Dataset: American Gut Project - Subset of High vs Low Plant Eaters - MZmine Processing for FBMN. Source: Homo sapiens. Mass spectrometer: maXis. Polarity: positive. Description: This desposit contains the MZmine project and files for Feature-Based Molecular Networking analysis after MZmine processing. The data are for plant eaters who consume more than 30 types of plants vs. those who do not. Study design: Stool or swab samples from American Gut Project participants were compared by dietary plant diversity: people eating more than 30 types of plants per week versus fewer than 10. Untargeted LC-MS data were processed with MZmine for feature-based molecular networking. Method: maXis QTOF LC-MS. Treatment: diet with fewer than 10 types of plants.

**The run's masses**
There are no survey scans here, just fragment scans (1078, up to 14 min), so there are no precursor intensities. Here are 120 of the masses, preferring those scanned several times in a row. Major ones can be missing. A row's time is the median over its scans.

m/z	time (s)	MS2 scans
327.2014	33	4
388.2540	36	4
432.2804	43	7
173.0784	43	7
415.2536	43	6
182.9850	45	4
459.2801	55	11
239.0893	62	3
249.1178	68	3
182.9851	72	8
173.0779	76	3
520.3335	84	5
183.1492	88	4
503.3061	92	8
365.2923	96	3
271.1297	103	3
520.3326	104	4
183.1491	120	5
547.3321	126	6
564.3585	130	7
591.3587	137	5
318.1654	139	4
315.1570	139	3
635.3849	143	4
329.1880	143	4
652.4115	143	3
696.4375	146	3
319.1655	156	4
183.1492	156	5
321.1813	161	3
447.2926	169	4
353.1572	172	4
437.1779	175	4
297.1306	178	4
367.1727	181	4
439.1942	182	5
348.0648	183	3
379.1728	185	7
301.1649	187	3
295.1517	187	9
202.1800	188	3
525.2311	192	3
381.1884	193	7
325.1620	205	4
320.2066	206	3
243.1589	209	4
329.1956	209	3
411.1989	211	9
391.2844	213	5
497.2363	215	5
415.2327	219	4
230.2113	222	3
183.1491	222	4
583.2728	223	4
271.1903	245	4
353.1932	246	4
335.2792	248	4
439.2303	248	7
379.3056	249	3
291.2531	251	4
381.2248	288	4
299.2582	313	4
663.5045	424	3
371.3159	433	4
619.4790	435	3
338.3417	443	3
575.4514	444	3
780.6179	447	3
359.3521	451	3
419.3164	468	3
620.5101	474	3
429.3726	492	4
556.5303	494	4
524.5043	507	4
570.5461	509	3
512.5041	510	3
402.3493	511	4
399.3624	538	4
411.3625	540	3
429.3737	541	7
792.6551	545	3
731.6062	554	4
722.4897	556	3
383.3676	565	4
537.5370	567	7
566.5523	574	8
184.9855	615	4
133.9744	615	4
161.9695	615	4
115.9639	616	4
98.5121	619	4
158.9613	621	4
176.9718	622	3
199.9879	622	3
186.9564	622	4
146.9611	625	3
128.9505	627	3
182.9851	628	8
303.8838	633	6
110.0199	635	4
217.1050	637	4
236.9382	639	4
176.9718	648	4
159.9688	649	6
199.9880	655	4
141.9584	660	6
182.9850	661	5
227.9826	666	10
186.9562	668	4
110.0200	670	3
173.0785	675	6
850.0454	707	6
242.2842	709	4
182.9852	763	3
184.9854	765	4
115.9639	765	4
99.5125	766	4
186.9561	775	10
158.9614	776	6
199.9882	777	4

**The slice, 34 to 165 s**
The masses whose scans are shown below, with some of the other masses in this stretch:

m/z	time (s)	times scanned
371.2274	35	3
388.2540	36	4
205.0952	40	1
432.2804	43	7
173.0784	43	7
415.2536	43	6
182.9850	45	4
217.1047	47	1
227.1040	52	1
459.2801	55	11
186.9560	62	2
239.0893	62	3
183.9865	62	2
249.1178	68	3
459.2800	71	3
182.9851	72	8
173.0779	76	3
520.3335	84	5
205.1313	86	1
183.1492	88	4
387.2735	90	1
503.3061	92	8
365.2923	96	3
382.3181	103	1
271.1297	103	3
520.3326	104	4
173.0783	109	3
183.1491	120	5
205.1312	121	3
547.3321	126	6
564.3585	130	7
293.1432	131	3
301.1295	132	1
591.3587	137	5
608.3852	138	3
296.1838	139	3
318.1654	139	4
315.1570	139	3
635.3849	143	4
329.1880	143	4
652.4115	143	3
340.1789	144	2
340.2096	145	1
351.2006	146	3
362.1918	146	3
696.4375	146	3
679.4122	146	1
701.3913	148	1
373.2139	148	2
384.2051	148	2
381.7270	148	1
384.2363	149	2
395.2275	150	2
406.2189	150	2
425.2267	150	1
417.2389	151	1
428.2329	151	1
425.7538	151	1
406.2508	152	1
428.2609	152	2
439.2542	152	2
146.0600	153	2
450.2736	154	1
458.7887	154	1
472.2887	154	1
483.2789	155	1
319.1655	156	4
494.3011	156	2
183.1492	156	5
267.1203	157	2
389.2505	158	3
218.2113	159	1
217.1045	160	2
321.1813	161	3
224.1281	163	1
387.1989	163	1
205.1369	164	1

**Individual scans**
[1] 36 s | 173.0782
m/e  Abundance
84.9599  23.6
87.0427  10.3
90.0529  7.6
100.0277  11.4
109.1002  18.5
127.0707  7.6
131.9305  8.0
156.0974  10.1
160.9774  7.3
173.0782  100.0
Tentative composition C6H14NaO4+. The call may need more than this one scan.

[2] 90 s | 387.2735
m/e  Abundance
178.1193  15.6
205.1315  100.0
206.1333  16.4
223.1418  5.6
The ion is C20H36N4NaO2+. (p = 0.98).
Fragment ions: 223.1418 C10H20N2NaO2+ | 205.1315 C10H18N2NaO+ | 178.1193 C9H17NNaO+

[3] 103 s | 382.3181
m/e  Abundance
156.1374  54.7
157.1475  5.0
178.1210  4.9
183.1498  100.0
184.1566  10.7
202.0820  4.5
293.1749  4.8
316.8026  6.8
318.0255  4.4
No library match. Formula: undetermined.

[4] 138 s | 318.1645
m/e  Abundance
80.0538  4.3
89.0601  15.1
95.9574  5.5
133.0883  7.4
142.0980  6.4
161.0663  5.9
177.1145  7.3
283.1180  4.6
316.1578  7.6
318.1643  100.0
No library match. Formula: undetermined. Small ions: 89.0601 C4H9O2+. Commonly read as 89.0601 (polyethylene glycol unit), though other structures fit.

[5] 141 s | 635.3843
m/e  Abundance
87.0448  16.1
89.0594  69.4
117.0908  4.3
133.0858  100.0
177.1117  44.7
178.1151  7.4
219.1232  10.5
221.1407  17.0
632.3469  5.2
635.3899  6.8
Likely HO-PEG14-OH, OCCOCCOCCOCCOCCOCCOCCOCCOCCOCCOCCOCCOCCOCCO (C28H58O15, [M+H]+). (p = 0.78). Class: Organooxygen compounds.
Fragment ions: 635.3899 C28H59O15+ (precursor) | 219.1232 C10H19O5+ | 177.1117 C8H17O4+ (*CCOCCOCCOCCO) | 133.0858 C6H13O3+ (*CCOCCOCCO) | 117.0908 C6H13O2+ | 89.0594 C4H9O2+ (*CCOCCO) | 87.0448 C4H7O2+
Structure candidates for C28H58O15 [M+H]+, most likely first: 0.78 HO-PEG14-OH, OCCOCCOCCOCCOCCOCCOCCOCCOCCOCCOCCOCCOCCOCCO | 0.22 none of these

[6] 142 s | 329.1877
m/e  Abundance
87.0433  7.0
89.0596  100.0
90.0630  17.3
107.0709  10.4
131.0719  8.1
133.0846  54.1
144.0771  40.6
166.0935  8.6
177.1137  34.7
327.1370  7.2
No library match. Formula: undetermined. Small ions: 107.0709 C4H11O3+, 89.0596 C4H9O2+, 87.0433 C4H7O2+. Commonly read as 89.0596 (polyethylene glycol unit), though other structures fit.

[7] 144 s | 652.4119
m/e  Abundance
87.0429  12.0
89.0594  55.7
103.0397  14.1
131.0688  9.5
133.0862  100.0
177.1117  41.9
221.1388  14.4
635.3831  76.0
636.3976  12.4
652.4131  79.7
Comes out with scan 5, and together they fit one molecule, C28H58O15, as [M+H]+ there and [M+NH4]+ here. Level 3: C28H58O15 | [M+NH4]+ | HO-PEG14-OH or isomer | OCCOCCOCCOCCOCCOCCOCCOCCOCCOCCOCCOCCOCCOCCO.
Fragment ions: 652.4131 C28H62NO15+ (precursor) | 221.1388 C10H21O5+ | 177.1117 C8H17O4+ | 133.0862 C6H13O3+ | 89.0594 C4H9O2+

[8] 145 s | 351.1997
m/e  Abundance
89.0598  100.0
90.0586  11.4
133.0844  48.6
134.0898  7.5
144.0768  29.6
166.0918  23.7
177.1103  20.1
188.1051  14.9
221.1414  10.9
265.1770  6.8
Tentative composition C16H31O8+. A better scan would help confirm this.

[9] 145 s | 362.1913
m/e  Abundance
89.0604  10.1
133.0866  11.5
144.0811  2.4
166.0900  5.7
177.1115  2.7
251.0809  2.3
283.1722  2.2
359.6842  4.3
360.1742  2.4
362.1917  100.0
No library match. Formula: undetermined. Small ions: 144.0811 C10H10N+, 133.0866 C6H13O3+, 89.0604 C4H9O2+. Commonly read as 133.0866 (polyethylene glycol unit), 89.0604 (polyethylene glycol unit), though other structures fit.

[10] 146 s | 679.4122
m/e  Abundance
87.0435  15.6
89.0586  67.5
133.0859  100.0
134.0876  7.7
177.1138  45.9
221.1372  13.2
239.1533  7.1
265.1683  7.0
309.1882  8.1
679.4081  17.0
Likely HO-PEG15-OH, OCCOCCOCCOCCOCCOCCOCCOCCOCCOCCOCCOCCOCCOCCOCCO (C30H62O16, [M+H]+). A better scan would help confirm this. (p = 0.78).
Fragment ions: 679.4081 C30H63O16+ (precursor) | 221.1372 C10H21O5+ (*CCOCCOCCOCCOCCO) | 133.0859 C6H13O3+ (*CCOCCOCCO) | 87.0435 C4H7O2+
Structure candidates for C30H62O16 [M+H]+, most likely first: 0.78 HO-PEG15-OH, OCCOCCOCCOCCOCCOCCOCCOCCOCCOCCOCCOCCOCCOCCOCCO | 0.22 none of these

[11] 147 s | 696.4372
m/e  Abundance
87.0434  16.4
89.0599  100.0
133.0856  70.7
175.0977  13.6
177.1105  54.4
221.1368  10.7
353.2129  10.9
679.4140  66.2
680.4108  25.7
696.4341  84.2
Appears at about the same time as scan 10, and the two masses fit one molecule, C30H62O16, as [M+H]+ there and [M+NH4]+ here. Likely HO-PEG15-OH, OCCOCCOCCOCCOCCOCCOCCOCCOCCOCCOCCOCCOCCOCCOCCO (C30H62O16, [M+NH4]+). (p = 0.74). Class: Organooxygen compounds.
Fragment ions: 696.4341 C30H66NO16+ (precursor) | 679.4140 C30H63O16+ (NH3 lost) | 221.1368 C10H21O5+ (*CCOCCOCCOCCOCCO) | 133.0856 C6H13O3+ (*CCOCCOCCO) | 89.0599 C4H9O2+ (*CCOCCO) | 87.0434 C4H7O2+
Structure candidates for C30H62O16 [M+NH4]+, most likely first: 0.74 HO-PEG15-OH, OCCOCCOCCOCCOCCOCCOCCOCCOCCOCCOCCOCCOCCOCCOCCO | 0.26 none of these

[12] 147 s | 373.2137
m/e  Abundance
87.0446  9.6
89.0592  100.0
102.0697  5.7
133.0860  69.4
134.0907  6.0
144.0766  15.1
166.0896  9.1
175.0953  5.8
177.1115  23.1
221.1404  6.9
Likely magnesium adduct ion: MgC17H35NO4S+. (p = 0.54)

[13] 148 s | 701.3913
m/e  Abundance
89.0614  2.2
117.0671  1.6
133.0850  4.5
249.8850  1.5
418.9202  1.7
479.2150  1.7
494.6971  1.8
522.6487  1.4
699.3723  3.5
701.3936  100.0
Elutes with scan 10, and the two masses fit one molecule, C30H62O16, as [M+H]+ there and [M+Na]+ here. That would make the ion C30H62NaO16+.

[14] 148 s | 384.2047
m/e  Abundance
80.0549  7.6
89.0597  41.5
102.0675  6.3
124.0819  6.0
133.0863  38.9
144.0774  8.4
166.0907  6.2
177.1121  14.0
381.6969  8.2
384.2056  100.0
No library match. Formula: undetermined. Small ions: 133.0863 C6H13O3+, 89.0597 C4H9O2+. Commonly read as 133.0863 (polyethylene glycol unit), 89.0597 (polyethylene glycol unit), though other structures fit.

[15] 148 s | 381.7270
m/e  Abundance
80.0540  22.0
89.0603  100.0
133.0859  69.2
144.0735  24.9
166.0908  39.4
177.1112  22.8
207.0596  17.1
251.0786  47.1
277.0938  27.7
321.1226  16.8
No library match. Formula: undetermined. Small ions: 89.0603 C4H9O2+. Commonly read as 89.0603 (polyethylene glycol unit), though other structures fit.

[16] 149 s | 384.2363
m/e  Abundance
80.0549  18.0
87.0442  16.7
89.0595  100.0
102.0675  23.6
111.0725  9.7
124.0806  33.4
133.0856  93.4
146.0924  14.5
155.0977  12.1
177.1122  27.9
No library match. Formula: undetermined. Small ions: 89.0595 C4H9O2+, 87.0442 C4H7O2+. Commonly read as 89.0595 (polyethylene glycol unit), though other structures fit.

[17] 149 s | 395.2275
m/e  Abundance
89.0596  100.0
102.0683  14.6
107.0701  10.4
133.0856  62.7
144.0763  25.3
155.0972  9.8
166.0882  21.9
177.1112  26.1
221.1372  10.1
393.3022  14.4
Tentative composition C18H35O9+. A better scan would help confirm this. (p = 0.71).
Fragment ions: 221.1372 C10H21O5+ | 177.1112 C8H17O4+ | 133.0856 C6H13O3+ | 107.0701 C4H11O3+ | 89.0596 C4H9O2+

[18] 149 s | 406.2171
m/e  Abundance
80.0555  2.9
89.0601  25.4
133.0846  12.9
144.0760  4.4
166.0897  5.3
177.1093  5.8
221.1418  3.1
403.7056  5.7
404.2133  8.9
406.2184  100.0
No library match. Formula: undetermined. Small ions: 144.0760 C5H10N3O2+, 89.0601 C4H9O2+. Commonly read as 89.0601 (polyethylene glycol unit), though other structures fit.

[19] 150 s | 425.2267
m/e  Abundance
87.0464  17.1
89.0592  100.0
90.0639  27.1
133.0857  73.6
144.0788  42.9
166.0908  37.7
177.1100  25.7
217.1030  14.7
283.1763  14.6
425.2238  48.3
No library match. Formula: undetermined. Small ions: 89.0592 C4H9O2+. Commonly read as 89.0592 (polyethylene glycol unit), though other structures fit.

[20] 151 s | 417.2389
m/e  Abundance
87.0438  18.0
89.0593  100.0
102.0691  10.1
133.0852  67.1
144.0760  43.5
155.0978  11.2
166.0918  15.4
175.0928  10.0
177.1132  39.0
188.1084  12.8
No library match. Formula: undetermined. Small ions: 144.0760 C5H10N3O2+, 89.0593 C4H9O2+, 87.0438 C4H7O2+. Commonly read as 89.0593 (polyethylene glycol unit), though other structures fit.

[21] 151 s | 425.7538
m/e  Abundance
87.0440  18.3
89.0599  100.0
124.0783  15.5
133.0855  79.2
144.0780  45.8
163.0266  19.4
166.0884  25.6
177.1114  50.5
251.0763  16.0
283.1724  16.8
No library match. Formula: undetermined. Small ions: 89.0599 C4H9O2+, 87.0440 C4H7O2+. Commonly read as 89.0599 (polyethylene glycol unit), though other structures fit.

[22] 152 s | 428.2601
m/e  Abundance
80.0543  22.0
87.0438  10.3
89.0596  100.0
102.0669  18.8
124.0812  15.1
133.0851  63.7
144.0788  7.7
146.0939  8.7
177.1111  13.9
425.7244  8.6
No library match. Formula: undetermined. Small ions: 89.0596 C4H9O2+, 87.0438 C4H7O2+. Commonly read as 89.0596 (polyethylene glycol unit), though other structures fit.

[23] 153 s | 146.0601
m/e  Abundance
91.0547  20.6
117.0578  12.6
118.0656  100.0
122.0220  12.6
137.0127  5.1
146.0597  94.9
The ion is C9H8NO+. (p = 1.00).
Fragment ions: 146.0597 C9H8NO+ (precursor) | 118.0656 C8H8N+ (CO lost) | 117.0578 C8H7N+• | 91.0547 C7H7+ (C2HNO lost)

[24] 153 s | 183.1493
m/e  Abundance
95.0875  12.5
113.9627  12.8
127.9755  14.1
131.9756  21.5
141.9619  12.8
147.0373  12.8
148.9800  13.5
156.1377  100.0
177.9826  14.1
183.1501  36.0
Ion C10H19N2O+, likely [M+H]+ of C10H18N2O; structure open.

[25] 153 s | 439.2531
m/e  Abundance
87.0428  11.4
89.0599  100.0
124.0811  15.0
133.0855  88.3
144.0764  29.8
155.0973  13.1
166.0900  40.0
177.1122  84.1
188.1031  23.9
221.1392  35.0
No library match. Formula: undetermined. Small ions: 144.0764 C5H10N3O2+, 89.0599 C4H9O2+. Commonly read as 89.0599 (polyethylene glycol unit), though other structures fit.

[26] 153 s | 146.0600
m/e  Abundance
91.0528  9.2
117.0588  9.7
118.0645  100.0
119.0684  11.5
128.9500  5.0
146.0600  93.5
The ion is C9H8NO+. A better scan would help confirm this. (p = 0.97).
Fragment ions: 146.0600 C9H8NO+ (precursor) | 118.0645 C8H8N+ (CO lost)

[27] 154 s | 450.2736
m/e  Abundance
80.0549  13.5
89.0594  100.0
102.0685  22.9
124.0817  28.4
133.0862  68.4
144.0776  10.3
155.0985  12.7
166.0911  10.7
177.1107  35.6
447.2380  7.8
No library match. Formula: undetermined. Small ions: 133.0862 C6H13O3+, 89.0594 C4H9O2+. Commonly read as 133.0862 (polyethylene glycol unit), 89.0594 (polyethylene glycol unit), though other structures fit.

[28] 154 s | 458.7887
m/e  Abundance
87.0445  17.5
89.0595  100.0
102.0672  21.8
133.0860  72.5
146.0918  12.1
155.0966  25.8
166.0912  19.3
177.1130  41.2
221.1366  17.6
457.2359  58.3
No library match. Formula: undetermined. Small ions: 146.0918 C5H12N3O2+, 89.0595 C4H9O2+, 87.0445 C4H7O2+. Commonly read as 89.0595 (polyethylene glycol unit), though other structures fit.

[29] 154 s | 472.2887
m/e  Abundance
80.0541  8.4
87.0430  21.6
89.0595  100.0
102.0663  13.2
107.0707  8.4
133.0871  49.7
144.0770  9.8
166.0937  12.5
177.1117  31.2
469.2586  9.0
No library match. Formula: undetermined. Small ions: 107.0707 C4H11O3+, 89.0595 C4H9O2+, 87.0430 C4H7O2+. Commonly read as 89.0595 (polyethylene glycol unit), though other structures fit.

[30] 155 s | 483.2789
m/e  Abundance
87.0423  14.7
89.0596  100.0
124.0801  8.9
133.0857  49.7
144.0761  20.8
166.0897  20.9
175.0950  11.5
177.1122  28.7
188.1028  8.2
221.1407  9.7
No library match. Formula: undetermined. Small ions: 144.0761 C5H10N3O2+, 89.0596 C4H9O2+. Commonly read as 89.0596 (polyethylene glycol unit), though other structures fit.

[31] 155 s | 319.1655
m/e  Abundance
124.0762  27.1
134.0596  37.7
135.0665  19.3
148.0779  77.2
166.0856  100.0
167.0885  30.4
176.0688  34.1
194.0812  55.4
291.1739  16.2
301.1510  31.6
Ion C17H23N2O4+, likely [M+H]+ of C17H22N2O4; structure open. (p = 0.91).
Fragment ions: 194.0812 C10H12NO3+ | 166.0856 C9H12NO2+ | 134.0596 C8H8NO+ | 124.0762 C7H10NO+

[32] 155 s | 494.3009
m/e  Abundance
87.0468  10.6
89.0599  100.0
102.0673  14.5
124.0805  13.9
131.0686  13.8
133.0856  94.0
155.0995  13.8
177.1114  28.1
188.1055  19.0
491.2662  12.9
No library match. Formula: undetermined. Small ions: 89.0599 C4H9O2+. Commonly read as 89.0599 (polyethylene glycol unit), though other structures fit.

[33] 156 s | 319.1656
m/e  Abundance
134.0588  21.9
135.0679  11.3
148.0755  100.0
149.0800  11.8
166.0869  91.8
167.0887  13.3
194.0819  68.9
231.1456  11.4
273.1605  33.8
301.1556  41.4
Ion C17H23N2O4+, likely [M+H]+ of C17H22N2O4; structure open. (p = 0.92).
Fragment ions: 301.1556 C17H21N2O3+ (H2O lost) | 273.1605 C16H21N2O2+ (CH2O2 lost) | 194.0819 C10H12NO3+ | 166.0869 C9H12NO2+ | 148.0755 C9H10NO+ | 135.0679 C8H9NO+•

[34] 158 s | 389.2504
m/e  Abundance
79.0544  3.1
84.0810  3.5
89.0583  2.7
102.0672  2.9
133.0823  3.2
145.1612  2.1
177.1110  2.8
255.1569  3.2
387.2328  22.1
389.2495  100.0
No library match. Formula: undetermined. Small ions: 84.0810 C5H10N+, 79.0544 C6H7+. Commonly read as 84.0810 (lysine or pipecolate immonium), though other structures fit.

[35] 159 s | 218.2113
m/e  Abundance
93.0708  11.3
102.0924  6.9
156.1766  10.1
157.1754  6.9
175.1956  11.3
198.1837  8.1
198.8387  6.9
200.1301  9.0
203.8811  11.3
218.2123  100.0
Tentative composition C12H28NO2+.

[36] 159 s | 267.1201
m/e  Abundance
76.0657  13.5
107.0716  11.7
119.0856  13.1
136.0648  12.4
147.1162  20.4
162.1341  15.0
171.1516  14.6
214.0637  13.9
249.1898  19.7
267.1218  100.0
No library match. Formula: undetermined. Small ions: 147.1162 C11H15+.

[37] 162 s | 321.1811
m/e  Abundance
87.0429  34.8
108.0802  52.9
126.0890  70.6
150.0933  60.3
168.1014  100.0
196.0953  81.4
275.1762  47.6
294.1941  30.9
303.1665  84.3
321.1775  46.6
Ion C17H25N2O4+, likely [M+H]+ of C17H24N2O4; structure open.

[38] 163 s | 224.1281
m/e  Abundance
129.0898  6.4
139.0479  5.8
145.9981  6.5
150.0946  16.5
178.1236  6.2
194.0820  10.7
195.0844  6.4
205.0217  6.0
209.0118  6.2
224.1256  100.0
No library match. Formula: undetermined. Mass differences fit CH2O2 to 178.1236.

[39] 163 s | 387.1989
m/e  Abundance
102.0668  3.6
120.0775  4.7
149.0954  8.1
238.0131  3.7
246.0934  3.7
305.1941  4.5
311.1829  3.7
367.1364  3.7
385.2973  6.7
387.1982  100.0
The ion is C17H32NaO8+. Another ion of the same compound would help confirm this.

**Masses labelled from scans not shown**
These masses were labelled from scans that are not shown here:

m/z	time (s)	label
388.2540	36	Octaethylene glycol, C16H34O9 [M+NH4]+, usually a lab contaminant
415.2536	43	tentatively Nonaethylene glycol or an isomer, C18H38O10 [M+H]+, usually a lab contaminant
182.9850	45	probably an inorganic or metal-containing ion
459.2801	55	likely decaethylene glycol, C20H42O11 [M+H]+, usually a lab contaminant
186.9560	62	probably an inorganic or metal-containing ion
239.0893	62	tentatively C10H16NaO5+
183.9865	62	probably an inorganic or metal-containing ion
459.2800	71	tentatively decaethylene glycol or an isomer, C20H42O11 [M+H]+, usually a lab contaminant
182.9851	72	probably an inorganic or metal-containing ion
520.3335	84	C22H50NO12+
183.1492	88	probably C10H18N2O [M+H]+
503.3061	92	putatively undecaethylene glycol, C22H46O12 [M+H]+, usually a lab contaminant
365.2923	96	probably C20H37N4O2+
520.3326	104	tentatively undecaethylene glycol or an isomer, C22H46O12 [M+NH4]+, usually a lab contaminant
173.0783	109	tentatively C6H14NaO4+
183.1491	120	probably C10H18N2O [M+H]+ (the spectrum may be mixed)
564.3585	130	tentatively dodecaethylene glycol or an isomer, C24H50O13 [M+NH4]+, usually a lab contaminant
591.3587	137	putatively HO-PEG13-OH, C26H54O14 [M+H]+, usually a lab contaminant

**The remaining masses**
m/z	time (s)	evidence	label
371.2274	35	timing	probably [M+H]+ of the molecule that gives 388.2540 (Octaethylene glycol), usually a lab contaminant
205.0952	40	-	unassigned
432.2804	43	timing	probably [M+NH4]+ of the molecule that gives 415.2536 (tentatively Nonaethylene glycol or an isomer), usually a lab contaminant
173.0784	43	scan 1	tentatively C6H14NaO4+
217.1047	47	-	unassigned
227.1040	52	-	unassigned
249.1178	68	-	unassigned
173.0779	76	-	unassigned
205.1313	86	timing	probably [M+Na]+ of the molecule that gives 183.1492 (C10H18N2O)
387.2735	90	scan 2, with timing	probably [2M+Na]+ of the molecule that gives 183.1492 (C10H18N2O)
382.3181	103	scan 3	unassigned
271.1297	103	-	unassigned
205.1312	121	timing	probably [M+Na]+ of the molecule that gives 183.1491 (C10H18N2O)
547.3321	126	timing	probably [M+H]+ of the molecule that gives 564.3585 (tentatively dodecaethylene glycol or an isomer), usually a lab contaminant
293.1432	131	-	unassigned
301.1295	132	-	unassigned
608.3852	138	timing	probably [M+NH4]+ of the molecule that gives 591.3587 (putatively HO-PEG13-OH), usually a lab contaminant
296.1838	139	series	likely a PEG-type polymer or detergent, one of a series with steps of C2H4O
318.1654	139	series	likely a PEG-type polymer or detergent, one of a series with steps of C2H4O
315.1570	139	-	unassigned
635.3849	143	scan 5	likely HO-PEG14-OH, C28H58O15 [M+H]+, usually a lab contaminant
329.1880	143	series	likely a PEG-type polymer or detergent, one of a series with steps of C2H4O
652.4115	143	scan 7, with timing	probably [M+NH4]+ of the molecule that gives 635.3849 (likely HO-PEG14-OH), usually a lab contaminant
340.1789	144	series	likely a PEG-type polymer or detergent, one of a series with steps of C2H4O
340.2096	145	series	likely a PEG-type polymer or detergent, one of a series with steps of C2H4O
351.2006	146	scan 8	tentatively C16H31O8+, in a PEG-type series, so probably a contaminant
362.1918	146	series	likely a PEG-type polymer or detergent, one of a series with steps of C2H4O
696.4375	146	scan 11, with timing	probably [M+NH4]+ of the molecule that gives 679.4122 (likely HO-PEG15-OH), usually a lab contaminant
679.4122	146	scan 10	likely HO-PEG15-OH, C30H62O16 [M+H]+, usually a lab contaminant
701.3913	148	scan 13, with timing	probably [M+Na]+ of the molecule that gives 679.4122 (likely HO-PEG15-OH), usually a lab contaminant
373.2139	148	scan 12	probably a magnesium adduct ion, in a PEG-type series, so probably a contaminant
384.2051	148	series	likely a PEG-type polymer or detergent, one of a series with steps of C2H4O
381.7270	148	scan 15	unassigned
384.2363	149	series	likely a PEG-type polymer or detergent, one of a series with steps of C2H4O
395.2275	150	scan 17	tentatively C18H35O9+, in a PEG-type series, so probably a contaminant
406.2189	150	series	likely a PEG-type polymer or detergent, one of a series with steps of C2H4O
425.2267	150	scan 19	unassigned
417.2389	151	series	likely a PEG-type polymer or detergent, one of a series with steps of C2H4O
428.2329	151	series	likely a PEG-type polymer or detergent, one of a series with steps of C2H4O
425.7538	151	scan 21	unassigned
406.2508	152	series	likely a PEG-type polymer or detergent, one of a series with steps of C2H4O
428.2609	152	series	likely a PEG-type polymer or detergent, one of a series with steps of C2H4O
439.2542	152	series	likely a PEG-type polymer or detergent, one of a series with steps of C2H4O
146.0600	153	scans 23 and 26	C9H8NO+
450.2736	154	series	likely a PEG-type polymer or detergent, one of a series with steps of C2H4O
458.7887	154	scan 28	unassigned
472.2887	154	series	likely a PEG-type polymer or detergent, one of a series with steps of C2H4O
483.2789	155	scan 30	unassigned
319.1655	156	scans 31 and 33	probably C17H22N2O4 [M+H]+
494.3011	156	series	likely a PEG-type polymer or detergent, one of a series with steps of C2H4O
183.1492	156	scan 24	probably C10H18N2O [M+H]+
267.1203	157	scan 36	unassigned
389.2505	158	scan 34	unassigned
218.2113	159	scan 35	tentatively C12H28NO2+
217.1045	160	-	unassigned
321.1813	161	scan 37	probably C17H24N2O4 [M+H]+
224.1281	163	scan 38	unassigned
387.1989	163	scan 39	probably C17H32NaO8+
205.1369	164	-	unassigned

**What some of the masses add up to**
- At 36 s, 2 masses probably come from one molecule, Octaethylene glycol (C16H34O9), usually a lab contaminant: 388.2540 [M+NH4]+ and 371.2274 [M+H]+.
- At 43 s, 2 masses probably come from one molecule, tentatively Nonaethylene glycol or an isomer (C18H38O10), usually a lab contaminant: 415.2536 [M+H]+ and 432.2804 [M+NH4]+.
- At 88 s, 3 masses probably come from one molecule, C10H18N2O: 183.1492 [M+H]+, 205.1313 [M+Na]+ and 387.2735 [2M+Na]+.
- At 120 s, 2 masses probably come from one molecule, C10H18N2O: 183.1491 [M+H]+ and 205.1312 [M+Na]+.
- At 130 s, 2 masses probably come from one molecule, tentatively dodecaethylene glycol or an isomer (C24H50O13), usually a lab contaminant: 564.3585 [M+NH4]+ and 547.3321 [M+H]+.
- At 137 s, 2 masses probably come from one molecule, putatively HO-PEG13-OH (C26H54O14), usually a lab contaminant: 591.3587 [M+H]+ and 608.3852 [M+NH4]+.
- At 143 s, 2 masses probably come from one molecule, likely HO-PEG14-OH (C28H58O15), usually a lab contaminant: 635.3849 [M+H]+ and 652.4115 [M+NH4]+.
- At 146 s, 3 masses probably come from one molecule, likely HO-PEG15-OH (C30H62O16), usually a lab contaminant: 679.4122 [M+H]+, 701.3913 [M+Na]+ and 696.4375 [M+NH4]+.